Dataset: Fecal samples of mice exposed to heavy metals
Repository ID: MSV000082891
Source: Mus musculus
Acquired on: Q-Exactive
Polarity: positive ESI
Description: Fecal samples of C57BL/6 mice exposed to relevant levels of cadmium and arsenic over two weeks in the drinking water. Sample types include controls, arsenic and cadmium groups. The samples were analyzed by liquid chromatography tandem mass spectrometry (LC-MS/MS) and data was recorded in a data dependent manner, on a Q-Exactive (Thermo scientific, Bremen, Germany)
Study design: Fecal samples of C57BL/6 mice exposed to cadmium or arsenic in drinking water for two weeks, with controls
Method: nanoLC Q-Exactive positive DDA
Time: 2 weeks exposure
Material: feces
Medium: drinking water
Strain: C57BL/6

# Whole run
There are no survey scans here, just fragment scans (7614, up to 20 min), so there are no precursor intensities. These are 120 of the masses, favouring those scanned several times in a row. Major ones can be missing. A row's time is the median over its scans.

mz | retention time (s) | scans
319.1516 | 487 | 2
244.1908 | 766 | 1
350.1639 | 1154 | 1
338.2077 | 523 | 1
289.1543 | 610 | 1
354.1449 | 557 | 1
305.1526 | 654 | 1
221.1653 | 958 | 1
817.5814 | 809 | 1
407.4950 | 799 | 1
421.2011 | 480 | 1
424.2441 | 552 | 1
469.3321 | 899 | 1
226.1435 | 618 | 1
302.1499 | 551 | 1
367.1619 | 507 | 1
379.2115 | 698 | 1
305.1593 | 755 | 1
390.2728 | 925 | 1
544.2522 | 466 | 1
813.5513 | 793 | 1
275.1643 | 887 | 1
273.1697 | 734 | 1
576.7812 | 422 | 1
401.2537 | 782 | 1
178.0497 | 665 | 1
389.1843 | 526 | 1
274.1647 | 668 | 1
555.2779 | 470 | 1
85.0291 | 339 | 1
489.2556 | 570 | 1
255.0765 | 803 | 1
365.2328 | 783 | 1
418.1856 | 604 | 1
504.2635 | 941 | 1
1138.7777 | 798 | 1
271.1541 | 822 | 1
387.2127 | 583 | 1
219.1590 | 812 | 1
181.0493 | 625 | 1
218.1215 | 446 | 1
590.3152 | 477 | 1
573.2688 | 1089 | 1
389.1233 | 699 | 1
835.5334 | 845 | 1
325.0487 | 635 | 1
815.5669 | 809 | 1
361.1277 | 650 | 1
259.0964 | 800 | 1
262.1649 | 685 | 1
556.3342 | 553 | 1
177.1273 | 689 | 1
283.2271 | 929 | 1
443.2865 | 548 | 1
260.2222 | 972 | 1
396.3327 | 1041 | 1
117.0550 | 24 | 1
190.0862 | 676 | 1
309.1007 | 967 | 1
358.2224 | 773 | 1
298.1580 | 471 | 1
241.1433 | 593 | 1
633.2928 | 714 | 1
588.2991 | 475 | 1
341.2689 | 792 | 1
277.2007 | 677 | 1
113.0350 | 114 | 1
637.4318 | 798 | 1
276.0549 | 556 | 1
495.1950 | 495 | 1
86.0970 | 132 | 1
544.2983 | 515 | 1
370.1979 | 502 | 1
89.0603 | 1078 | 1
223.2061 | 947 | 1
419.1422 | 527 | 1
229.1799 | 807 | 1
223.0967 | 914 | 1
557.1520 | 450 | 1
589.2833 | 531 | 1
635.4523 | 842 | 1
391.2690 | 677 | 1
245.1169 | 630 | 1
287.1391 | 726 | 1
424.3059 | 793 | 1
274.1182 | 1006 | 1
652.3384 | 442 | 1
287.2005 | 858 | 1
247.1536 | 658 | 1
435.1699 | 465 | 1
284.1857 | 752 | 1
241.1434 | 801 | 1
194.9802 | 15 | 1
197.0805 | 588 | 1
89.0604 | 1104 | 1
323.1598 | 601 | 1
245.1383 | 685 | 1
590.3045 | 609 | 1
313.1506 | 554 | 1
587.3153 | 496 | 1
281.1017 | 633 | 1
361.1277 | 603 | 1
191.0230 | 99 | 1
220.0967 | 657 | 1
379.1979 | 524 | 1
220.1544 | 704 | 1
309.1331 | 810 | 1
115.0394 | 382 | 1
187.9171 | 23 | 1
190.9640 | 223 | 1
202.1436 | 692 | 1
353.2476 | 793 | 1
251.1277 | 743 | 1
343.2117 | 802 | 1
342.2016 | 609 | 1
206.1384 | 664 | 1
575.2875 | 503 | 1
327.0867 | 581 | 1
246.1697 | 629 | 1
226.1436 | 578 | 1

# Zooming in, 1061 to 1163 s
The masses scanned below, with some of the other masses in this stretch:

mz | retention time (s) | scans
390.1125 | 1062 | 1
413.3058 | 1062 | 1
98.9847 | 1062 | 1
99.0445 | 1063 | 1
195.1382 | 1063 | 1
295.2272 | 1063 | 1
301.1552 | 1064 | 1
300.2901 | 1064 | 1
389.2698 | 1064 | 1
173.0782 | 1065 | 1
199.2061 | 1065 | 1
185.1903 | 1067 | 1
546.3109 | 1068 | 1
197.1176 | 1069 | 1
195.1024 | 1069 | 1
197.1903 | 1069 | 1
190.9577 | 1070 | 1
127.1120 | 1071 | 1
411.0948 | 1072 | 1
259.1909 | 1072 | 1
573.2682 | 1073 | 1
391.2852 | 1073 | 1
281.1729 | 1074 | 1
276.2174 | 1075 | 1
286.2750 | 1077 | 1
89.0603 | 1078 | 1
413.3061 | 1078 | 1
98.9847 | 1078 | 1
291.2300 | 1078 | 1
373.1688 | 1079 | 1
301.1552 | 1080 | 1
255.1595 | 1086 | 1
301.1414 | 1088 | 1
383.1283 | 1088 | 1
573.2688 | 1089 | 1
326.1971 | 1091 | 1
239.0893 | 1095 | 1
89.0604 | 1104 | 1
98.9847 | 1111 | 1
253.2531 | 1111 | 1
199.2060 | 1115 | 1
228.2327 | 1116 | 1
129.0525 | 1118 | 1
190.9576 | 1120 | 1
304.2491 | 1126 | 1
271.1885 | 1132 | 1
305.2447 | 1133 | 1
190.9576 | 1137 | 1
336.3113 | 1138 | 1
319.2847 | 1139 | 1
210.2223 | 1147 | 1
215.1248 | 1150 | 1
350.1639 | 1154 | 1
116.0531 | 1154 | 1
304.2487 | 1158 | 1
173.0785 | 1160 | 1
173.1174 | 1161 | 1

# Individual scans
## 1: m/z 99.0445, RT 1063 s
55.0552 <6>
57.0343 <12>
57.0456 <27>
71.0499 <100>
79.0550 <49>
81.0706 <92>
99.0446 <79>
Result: Best ion formula, uncertain: C5H7O2+. This scan alone may not settle the call.

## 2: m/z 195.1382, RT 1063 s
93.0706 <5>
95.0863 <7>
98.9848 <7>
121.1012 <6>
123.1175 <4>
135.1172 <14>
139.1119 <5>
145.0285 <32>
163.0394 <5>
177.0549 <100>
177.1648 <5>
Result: C12H19O2+; most likely C12H18O2 as [M+H]+. No structure assigned. Some main peaks are unassigned, so the spectrum may be mixed.

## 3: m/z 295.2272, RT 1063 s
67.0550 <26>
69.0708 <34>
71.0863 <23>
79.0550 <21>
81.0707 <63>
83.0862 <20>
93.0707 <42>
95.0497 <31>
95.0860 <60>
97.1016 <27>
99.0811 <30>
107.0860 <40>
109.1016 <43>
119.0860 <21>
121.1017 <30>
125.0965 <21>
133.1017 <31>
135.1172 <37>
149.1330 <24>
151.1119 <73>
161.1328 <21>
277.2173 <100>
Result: C18H31O3+; most likely C18H30O3 as [M+H]+. No structure assigned.
Peak assignments:
  277.2173 C18H29O2+ (H2O lost)
  161.1328 C12H17+
  151.1119 C10H15O+
  149.1330 C11H17+
  135.1172 C10H15+
  133.1017 C10H13+
  125.0965 C8H13O+
  121.1017 C9H13+
  119.0860 C9H11+
  109.1016 C8H13+
  107.0860 C8H11+
  99.0811 C6H11O+
  97.1016 C7H13+
  95.0860 C7H11+
  95.0497 C6H7O+
  93.0707 C7H9+
  83.0862 C6H11+
  81.0707 C6H9+
  79.0550 C6H7+
  71.0863 C5H11+
  69.0708 C5H9+
  67.0550 C5H7+

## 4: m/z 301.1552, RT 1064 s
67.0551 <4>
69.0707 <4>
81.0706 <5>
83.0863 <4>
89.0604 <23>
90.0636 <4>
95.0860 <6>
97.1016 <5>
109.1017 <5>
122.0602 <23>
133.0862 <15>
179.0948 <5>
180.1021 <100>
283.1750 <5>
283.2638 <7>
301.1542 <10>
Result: The ion is C17H21N2O3+.
Peak assignments:
  301.1542 C17H21N2O3+ (precursor)
  180.1021 C10H14NO2+
  122.0602 C7H8NO+
  109.1017 C8H13+
  97.1016 C7H13+
  95.0860 C7H11+
  83.0863 C6H11+
  81.0706 C6H9+
  69.0707 C5H9+
  67.0551 C5H7+

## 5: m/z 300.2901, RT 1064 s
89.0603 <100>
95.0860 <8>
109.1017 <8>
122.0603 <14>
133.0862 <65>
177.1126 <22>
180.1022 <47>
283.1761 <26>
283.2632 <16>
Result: The ion is C18H38NO2+. Some main peaks are unassigned, so the spectrum may be mixed.

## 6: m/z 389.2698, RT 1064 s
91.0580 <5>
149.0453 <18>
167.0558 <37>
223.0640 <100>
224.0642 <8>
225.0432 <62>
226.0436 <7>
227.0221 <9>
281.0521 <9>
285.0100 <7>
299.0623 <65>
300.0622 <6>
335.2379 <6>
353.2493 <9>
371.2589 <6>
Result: Reads as siloxane background ion.

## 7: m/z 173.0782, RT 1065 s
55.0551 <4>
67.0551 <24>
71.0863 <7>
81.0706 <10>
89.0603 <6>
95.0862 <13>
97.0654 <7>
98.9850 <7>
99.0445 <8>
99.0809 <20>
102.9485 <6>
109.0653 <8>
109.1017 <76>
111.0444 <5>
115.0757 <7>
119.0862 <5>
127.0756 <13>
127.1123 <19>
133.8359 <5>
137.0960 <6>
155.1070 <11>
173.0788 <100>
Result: Low-mass fragments fit 89.0603 C4H9O2+, 71.0863 C5H11+. No confident formula. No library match.

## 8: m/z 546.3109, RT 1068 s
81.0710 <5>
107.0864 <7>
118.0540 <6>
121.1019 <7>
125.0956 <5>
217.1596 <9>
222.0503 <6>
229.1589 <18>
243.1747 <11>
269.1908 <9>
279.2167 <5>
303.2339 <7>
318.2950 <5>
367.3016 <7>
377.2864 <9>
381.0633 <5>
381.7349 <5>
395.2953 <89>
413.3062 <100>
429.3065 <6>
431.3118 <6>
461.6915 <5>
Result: Best ion formula, uncertain: C27H48NO8S+. This scan alone may not settle the call.

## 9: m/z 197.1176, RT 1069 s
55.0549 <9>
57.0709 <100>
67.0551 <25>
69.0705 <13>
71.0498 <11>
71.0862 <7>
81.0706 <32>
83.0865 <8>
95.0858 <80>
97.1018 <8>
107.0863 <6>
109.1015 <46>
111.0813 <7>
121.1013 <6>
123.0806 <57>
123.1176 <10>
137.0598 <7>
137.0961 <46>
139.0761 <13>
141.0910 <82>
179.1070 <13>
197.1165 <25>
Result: C11H17O3+; most likely C11H16O3 as [M+H]+. No structure assigned.
Peak assignments:
  197.1165 C11H17O3+ (precursor)
  179.1070 C11H15O2+ (H2O lost)
  141.0910 C8H13O2+ (C3H4O lost)
  139.0761 C8H11O2+ (C3H6O lost)
  137.0961 C9H13O+ (C2H4O2 lost)
  137.0598 C8H9O2+ (C3H8O lost)
  123.1176 C9H15+ (C2H2O3 lost)
  123.0806 C8H11O+ (C3H6O2 lost)
  121.1013 C9H13+ (C2H4O3 lost)
  111.0813 C7H11O+ (C4H6O2 lost)
  109.1015 C8H13+ (C3H4O3 lost)
  107.0863 C8H11+ (C3H6O3 lost)
  97.1018 C7H13+
  95.0858 C7H11+
  83.0865 C6H11+
  81.0706 C6H9+
  71.0862 C5H11+
  71.0498 C4H7O+
  69.0705 C5H9+
  67.0551 C5H7+
  57.0709 C4H9+
  55.0549 C4H7+

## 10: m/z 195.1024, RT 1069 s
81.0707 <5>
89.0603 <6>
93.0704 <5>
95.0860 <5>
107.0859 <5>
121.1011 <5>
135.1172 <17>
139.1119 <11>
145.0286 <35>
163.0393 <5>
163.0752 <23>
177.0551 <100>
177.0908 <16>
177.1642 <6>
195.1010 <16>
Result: Probably not a sample metabolite as such: calcium adduct ion, CaC5H19N2O3+.

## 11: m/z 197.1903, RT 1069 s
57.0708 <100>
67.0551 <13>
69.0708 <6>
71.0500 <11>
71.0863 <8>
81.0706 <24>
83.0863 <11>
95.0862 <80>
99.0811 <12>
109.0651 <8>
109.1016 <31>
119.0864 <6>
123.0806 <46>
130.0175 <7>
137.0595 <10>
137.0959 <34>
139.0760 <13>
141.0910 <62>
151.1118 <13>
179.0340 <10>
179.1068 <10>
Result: C13H25O+; most likely C13H24O as [M+H]+. No structure assigned.
Peak assignments:
  109.1016 C8H13+ (C5H12O lost)
  99.0811 C6H11O+ (C7H14 lost)
  95.0862 C7H11+
  83.0863 C6H11+
  81.0706 C6H9+
  71.0863 C5H11+
  71.0500 C4H7O+
  69.0708 C5H9+
  67.0551 C5H7+
  57.0708 C4H9+

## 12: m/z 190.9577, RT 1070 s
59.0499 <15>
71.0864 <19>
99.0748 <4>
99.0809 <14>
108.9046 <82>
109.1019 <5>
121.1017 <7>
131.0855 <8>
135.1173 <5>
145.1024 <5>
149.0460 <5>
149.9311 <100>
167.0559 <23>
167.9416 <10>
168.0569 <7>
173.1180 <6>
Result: No confident formula. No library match.

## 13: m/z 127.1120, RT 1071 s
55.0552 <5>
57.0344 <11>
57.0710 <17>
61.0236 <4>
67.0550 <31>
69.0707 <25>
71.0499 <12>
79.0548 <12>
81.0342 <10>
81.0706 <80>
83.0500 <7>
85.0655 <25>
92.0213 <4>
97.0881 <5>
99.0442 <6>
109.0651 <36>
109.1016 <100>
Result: C8H15O+; most likely C8H14O as [M+H]+. No structure assigned.
Peak assignments:
  109.1016 C8H13+ (H2O lost)
  85.0655 C5H9O+ (C3H6 lost)
  83.0500 C5H7O+ (C3H8 lost)
  81.0706 C6H9+ (C2H6O lost)
  79.0548 C6H7+
  71.0499 C4H7O+ (C4H8 lost)
  69.0707 C5H9+ (C3H6O lost)
  67.0550 C5H7+ (C3H8O lost)
  57.0710 C4H9+ (C4H6O lost)
  57.0344 C3H5O+ (C5H10 lost)
  55.0552 C4H7+ (C4H8O lost)

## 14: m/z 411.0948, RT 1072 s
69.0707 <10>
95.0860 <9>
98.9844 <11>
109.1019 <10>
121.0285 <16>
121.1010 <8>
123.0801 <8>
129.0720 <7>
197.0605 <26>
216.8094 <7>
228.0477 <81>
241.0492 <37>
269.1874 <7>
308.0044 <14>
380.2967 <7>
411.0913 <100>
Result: Low-mass fragments fit 121.1010 C9H13+, 109.1019 C8H13+, 95.0860 C7H11+, 69.0707 C5H9+. No confident formula. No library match.

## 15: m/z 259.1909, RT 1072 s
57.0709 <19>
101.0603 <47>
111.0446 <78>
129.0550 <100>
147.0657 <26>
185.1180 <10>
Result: Likely Mono(2-ethylhexyl) adipate, CCCCC(CC)COC(=O)CCCCC(=O)O or a close isomer (C14H26O4, [M+H]+).
Peak assignments:
  185.1180 C10H17O3+ (C4H10O lost)
  147.0657 C6H11O4+
  129.0550 C6H9O3+
  111.0446 C6H7O2+
  101.0603 C5H9O2+
  57.0709 C4H9+
Structure candidates for C14H26O4 [M+H]+, most likely first:
  0.40 Mono(2-ethylhexyl) adipate, CCCCC(CC)COC(=O)CCCCC(=O)O
  0.04 Diisobutyl adipate, CC(C)COC(=O)CCCCC(=O)OCC(C)C
  0.56 other

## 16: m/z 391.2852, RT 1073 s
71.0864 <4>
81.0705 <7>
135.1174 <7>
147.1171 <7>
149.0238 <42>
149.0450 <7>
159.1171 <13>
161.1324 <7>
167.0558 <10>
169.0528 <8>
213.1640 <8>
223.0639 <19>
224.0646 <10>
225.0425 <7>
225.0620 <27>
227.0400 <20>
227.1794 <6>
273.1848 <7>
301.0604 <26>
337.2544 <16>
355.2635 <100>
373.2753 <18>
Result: The ion is C24H39O4+. This scan alone may not settle the call.
Peak assignments:
  373.2753 C24H37O3+ (H2O lost)
  355.2635 C24H35O2+ (2 H2O lost)
  337.2544 C24H33O+ (3 H2O lost)
  273.1848 C18H25O2+
  227.1794 C17H23+
  213.1640 C16H21+
  161.1324 C12H17+
  159.1171 C12H15+
  149.0238 C8H5O3+
  147.1171 C11H15+
  135.1174 C10H15+
  81.0705 C6H9+
  71.0864 C5H11+

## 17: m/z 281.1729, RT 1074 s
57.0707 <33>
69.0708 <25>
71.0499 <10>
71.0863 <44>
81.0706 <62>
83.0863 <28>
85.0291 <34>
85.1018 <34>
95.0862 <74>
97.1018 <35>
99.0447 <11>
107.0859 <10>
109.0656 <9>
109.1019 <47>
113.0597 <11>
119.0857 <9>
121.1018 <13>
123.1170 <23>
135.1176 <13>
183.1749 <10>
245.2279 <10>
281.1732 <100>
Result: Likely Mono(2-ethylhexyl) adipate, CCCCC(CC)COC(=O)CCCCC(=O)O or a close isomer (C14H26O4, [M+Na]+). Another ion of the same compound would help confirm this.
Peak assignments:
  281.1732 C14H26NaO4+ (precursor)
  183.1749 C12H23O+ (C2H3NaO3 lost)
  135.1176 C10H15+
  123.1170 C9H15+
  121.1018 C9H13+
  119.0857 C9H11+
  113.0597 C6H9O2+
  109.1019 C8H13+
  109.0656 C7H9O+
  107.0859 C8H11+
  99.0447 C5H7O2+
  97.1018 C7H13+
  95.0862 C7H11+
  85.1018 C6H13+
  85.0291 C4H5O2+
  83.0863 C6H11+
  81.0706 C6H9+
  71.0863 C5H11+
  71.0499 C4H7O+
  69.0708 C5H9+
  57.0707 C4H9+

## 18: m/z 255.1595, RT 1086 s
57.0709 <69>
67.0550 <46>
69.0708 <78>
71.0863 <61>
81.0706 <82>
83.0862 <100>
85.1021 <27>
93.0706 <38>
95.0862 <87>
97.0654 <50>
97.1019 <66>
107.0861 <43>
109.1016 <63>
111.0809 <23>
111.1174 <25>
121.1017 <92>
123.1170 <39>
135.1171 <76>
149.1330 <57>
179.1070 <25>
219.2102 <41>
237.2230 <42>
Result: Level 3: related to the [M+H-H2O]+ ion of Dodecanedioic acid, O=C(O)CCCCCCCCCCC(=O)O, with +C2H2O (+42.0106 Da). Ion formula C14H23O4+. Treat the relationship as a lead only.
Peak assignments:
  149.1330 C11H17+
  135.1171 C10H15+
  123.1170 C9H15+
  121.1017 C9H13+
  111.0809 C7H11O+
  109.1016 C8H13+
  107.0861 C8H11+
  97.1019 C7H13+
  97.0654 C6H9O+
  95.0862 C7H11+
  93.0706 C7H9+
  85.1021 C6H13+
  83.0862 C6H11+
  81.0706 C6H9+
  71.0863 C5H11+
  69.0708 C5H9+
  67.0550 C5H7+
  57.0709 C4H9+

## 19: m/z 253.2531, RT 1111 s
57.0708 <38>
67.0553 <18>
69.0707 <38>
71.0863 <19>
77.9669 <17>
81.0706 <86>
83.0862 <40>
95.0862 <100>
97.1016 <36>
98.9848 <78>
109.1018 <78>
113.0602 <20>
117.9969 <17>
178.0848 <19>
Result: The ion is C17H33O+.
Peak assignments:
  109.1018 C8H13+
  97.1016 C7H13+
  95.0862 C7H11+
  83.0862 C6H11+
  81.0706 C6H9+
  71.0863 C5H11+
  69.0707 C5H9+
  67.0553 C5H7+
  57.0708 C4H9+

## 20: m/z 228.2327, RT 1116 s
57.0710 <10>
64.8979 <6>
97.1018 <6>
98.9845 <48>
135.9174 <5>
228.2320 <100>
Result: Best ion formula, uncertain: C14H30NO+.

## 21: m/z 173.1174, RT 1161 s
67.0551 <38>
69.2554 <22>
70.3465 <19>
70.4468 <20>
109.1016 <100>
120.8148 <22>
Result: C9H17O3+; most likely C9H16O3 as [M+H]+. No structure assigned. This scan alone may not settle the call.
Peak assignments:
  109.1016 C8H13+ (CH2O2 + H2O lost)
  67.0551 C5H7+

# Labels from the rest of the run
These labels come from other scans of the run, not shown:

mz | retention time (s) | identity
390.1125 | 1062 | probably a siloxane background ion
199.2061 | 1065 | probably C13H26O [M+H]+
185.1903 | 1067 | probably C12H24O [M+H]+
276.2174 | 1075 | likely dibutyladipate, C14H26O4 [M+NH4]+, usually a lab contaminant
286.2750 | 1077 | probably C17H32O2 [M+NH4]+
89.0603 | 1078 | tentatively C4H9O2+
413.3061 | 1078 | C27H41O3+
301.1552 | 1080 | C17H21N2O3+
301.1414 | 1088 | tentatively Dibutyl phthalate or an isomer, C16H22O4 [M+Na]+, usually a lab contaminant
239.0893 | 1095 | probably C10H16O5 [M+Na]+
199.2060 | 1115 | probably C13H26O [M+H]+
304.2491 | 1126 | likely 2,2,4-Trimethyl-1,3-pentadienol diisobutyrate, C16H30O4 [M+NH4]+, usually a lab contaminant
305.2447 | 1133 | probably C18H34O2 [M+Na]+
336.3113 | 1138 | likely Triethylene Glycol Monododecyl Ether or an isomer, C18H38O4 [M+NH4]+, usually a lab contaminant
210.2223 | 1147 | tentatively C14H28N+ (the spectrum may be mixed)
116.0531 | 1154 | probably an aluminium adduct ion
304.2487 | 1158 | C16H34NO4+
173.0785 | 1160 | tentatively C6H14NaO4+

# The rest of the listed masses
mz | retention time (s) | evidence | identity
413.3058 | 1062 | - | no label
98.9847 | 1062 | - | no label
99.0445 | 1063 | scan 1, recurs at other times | tentatively C5H7O2+ (perhaps background, or a peak's tail)
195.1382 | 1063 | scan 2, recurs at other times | probably C12H18O2 [M+H]+ (the spectrum may be mixed) (perhaps background, or a peak's tail)
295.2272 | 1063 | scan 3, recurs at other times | probably C18H30O3 [M+H]+ (perhaps background, or a peak's tail)
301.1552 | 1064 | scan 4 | C17H21N2O3+
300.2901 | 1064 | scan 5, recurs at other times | probably C18H38NO2+ (the spectrum may be mixed) (perhaps background, or a peak's tail)
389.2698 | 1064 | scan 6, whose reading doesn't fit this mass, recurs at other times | no label (perhaps background, or a peak's tail)
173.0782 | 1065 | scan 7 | no label
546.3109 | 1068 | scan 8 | tentatively C27H48NO8S+
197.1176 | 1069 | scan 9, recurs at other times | probably C11H16O3 [M+H]+ (perhaps background, or a peak's tail)
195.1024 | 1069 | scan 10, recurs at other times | probably a calcium adduct ion (perhaps background, or a peak's tail)
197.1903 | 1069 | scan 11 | probably C13H24O [M+H]+
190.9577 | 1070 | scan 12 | no label
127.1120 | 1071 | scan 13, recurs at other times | probably C8H14O [M+H]+ (perhaps background, or a peak's tail)
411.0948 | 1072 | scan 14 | no label
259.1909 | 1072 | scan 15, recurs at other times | likely Mono(2-ethylhexyl) adipate or an isomer, C14H26O4 [M+H]+, usually a lab contaminant (perhaps background, or a peak's tail)
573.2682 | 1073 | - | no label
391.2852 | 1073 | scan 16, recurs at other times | probably C24H39O4+ (perhaps background, or a peak's tail)
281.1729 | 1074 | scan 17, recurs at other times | likely Mono(2-ethylhexyl) adipate or an isomer, C14H26O4 [M+Na]+, usually a lab contaminant (perhaps background, or a peak's tail)
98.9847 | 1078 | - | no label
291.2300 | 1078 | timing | probably [M+Na]+ of the molecule that gives 286.2750 (C17H32O2)
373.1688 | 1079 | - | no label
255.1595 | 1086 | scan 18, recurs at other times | C14H23O4+ (perhaps background, or a peak's tail)
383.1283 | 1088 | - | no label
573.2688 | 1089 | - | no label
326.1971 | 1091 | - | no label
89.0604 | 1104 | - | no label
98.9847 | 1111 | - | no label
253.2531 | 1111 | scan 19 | C17H33O+
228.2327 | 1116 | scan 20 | tentatively C14H30NO+
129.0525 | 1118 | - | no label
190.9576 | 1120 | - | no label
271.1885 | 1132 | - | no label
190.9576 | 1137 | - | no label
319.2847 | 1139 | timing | probably [M+H]+ of the molecule that gives 336.3113 (likely Triethylene Glycol Monododecyl Ether or an isomer), usually a lab contaminant
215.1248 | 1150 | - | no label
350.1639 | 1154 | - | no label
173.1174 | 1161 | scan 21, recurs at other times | probably C9H16O3 [M+H]+ (perhaps background, or a peak's tail)

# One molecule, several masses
- At 1077 s, 2 masses probably come from one molecule, C17H32O2: 286.2750 [M+NH4]+ and 291.2300 [M+Na]+.
- At 1138 s, 2 masses probably come from one molecule, likely Triethylene Glycol Monododecyl Ether or an isomer (C18H38O4), usually a lab contaminant: 336.3113 [M+NH4]+ and 319.2847 [M+H]+.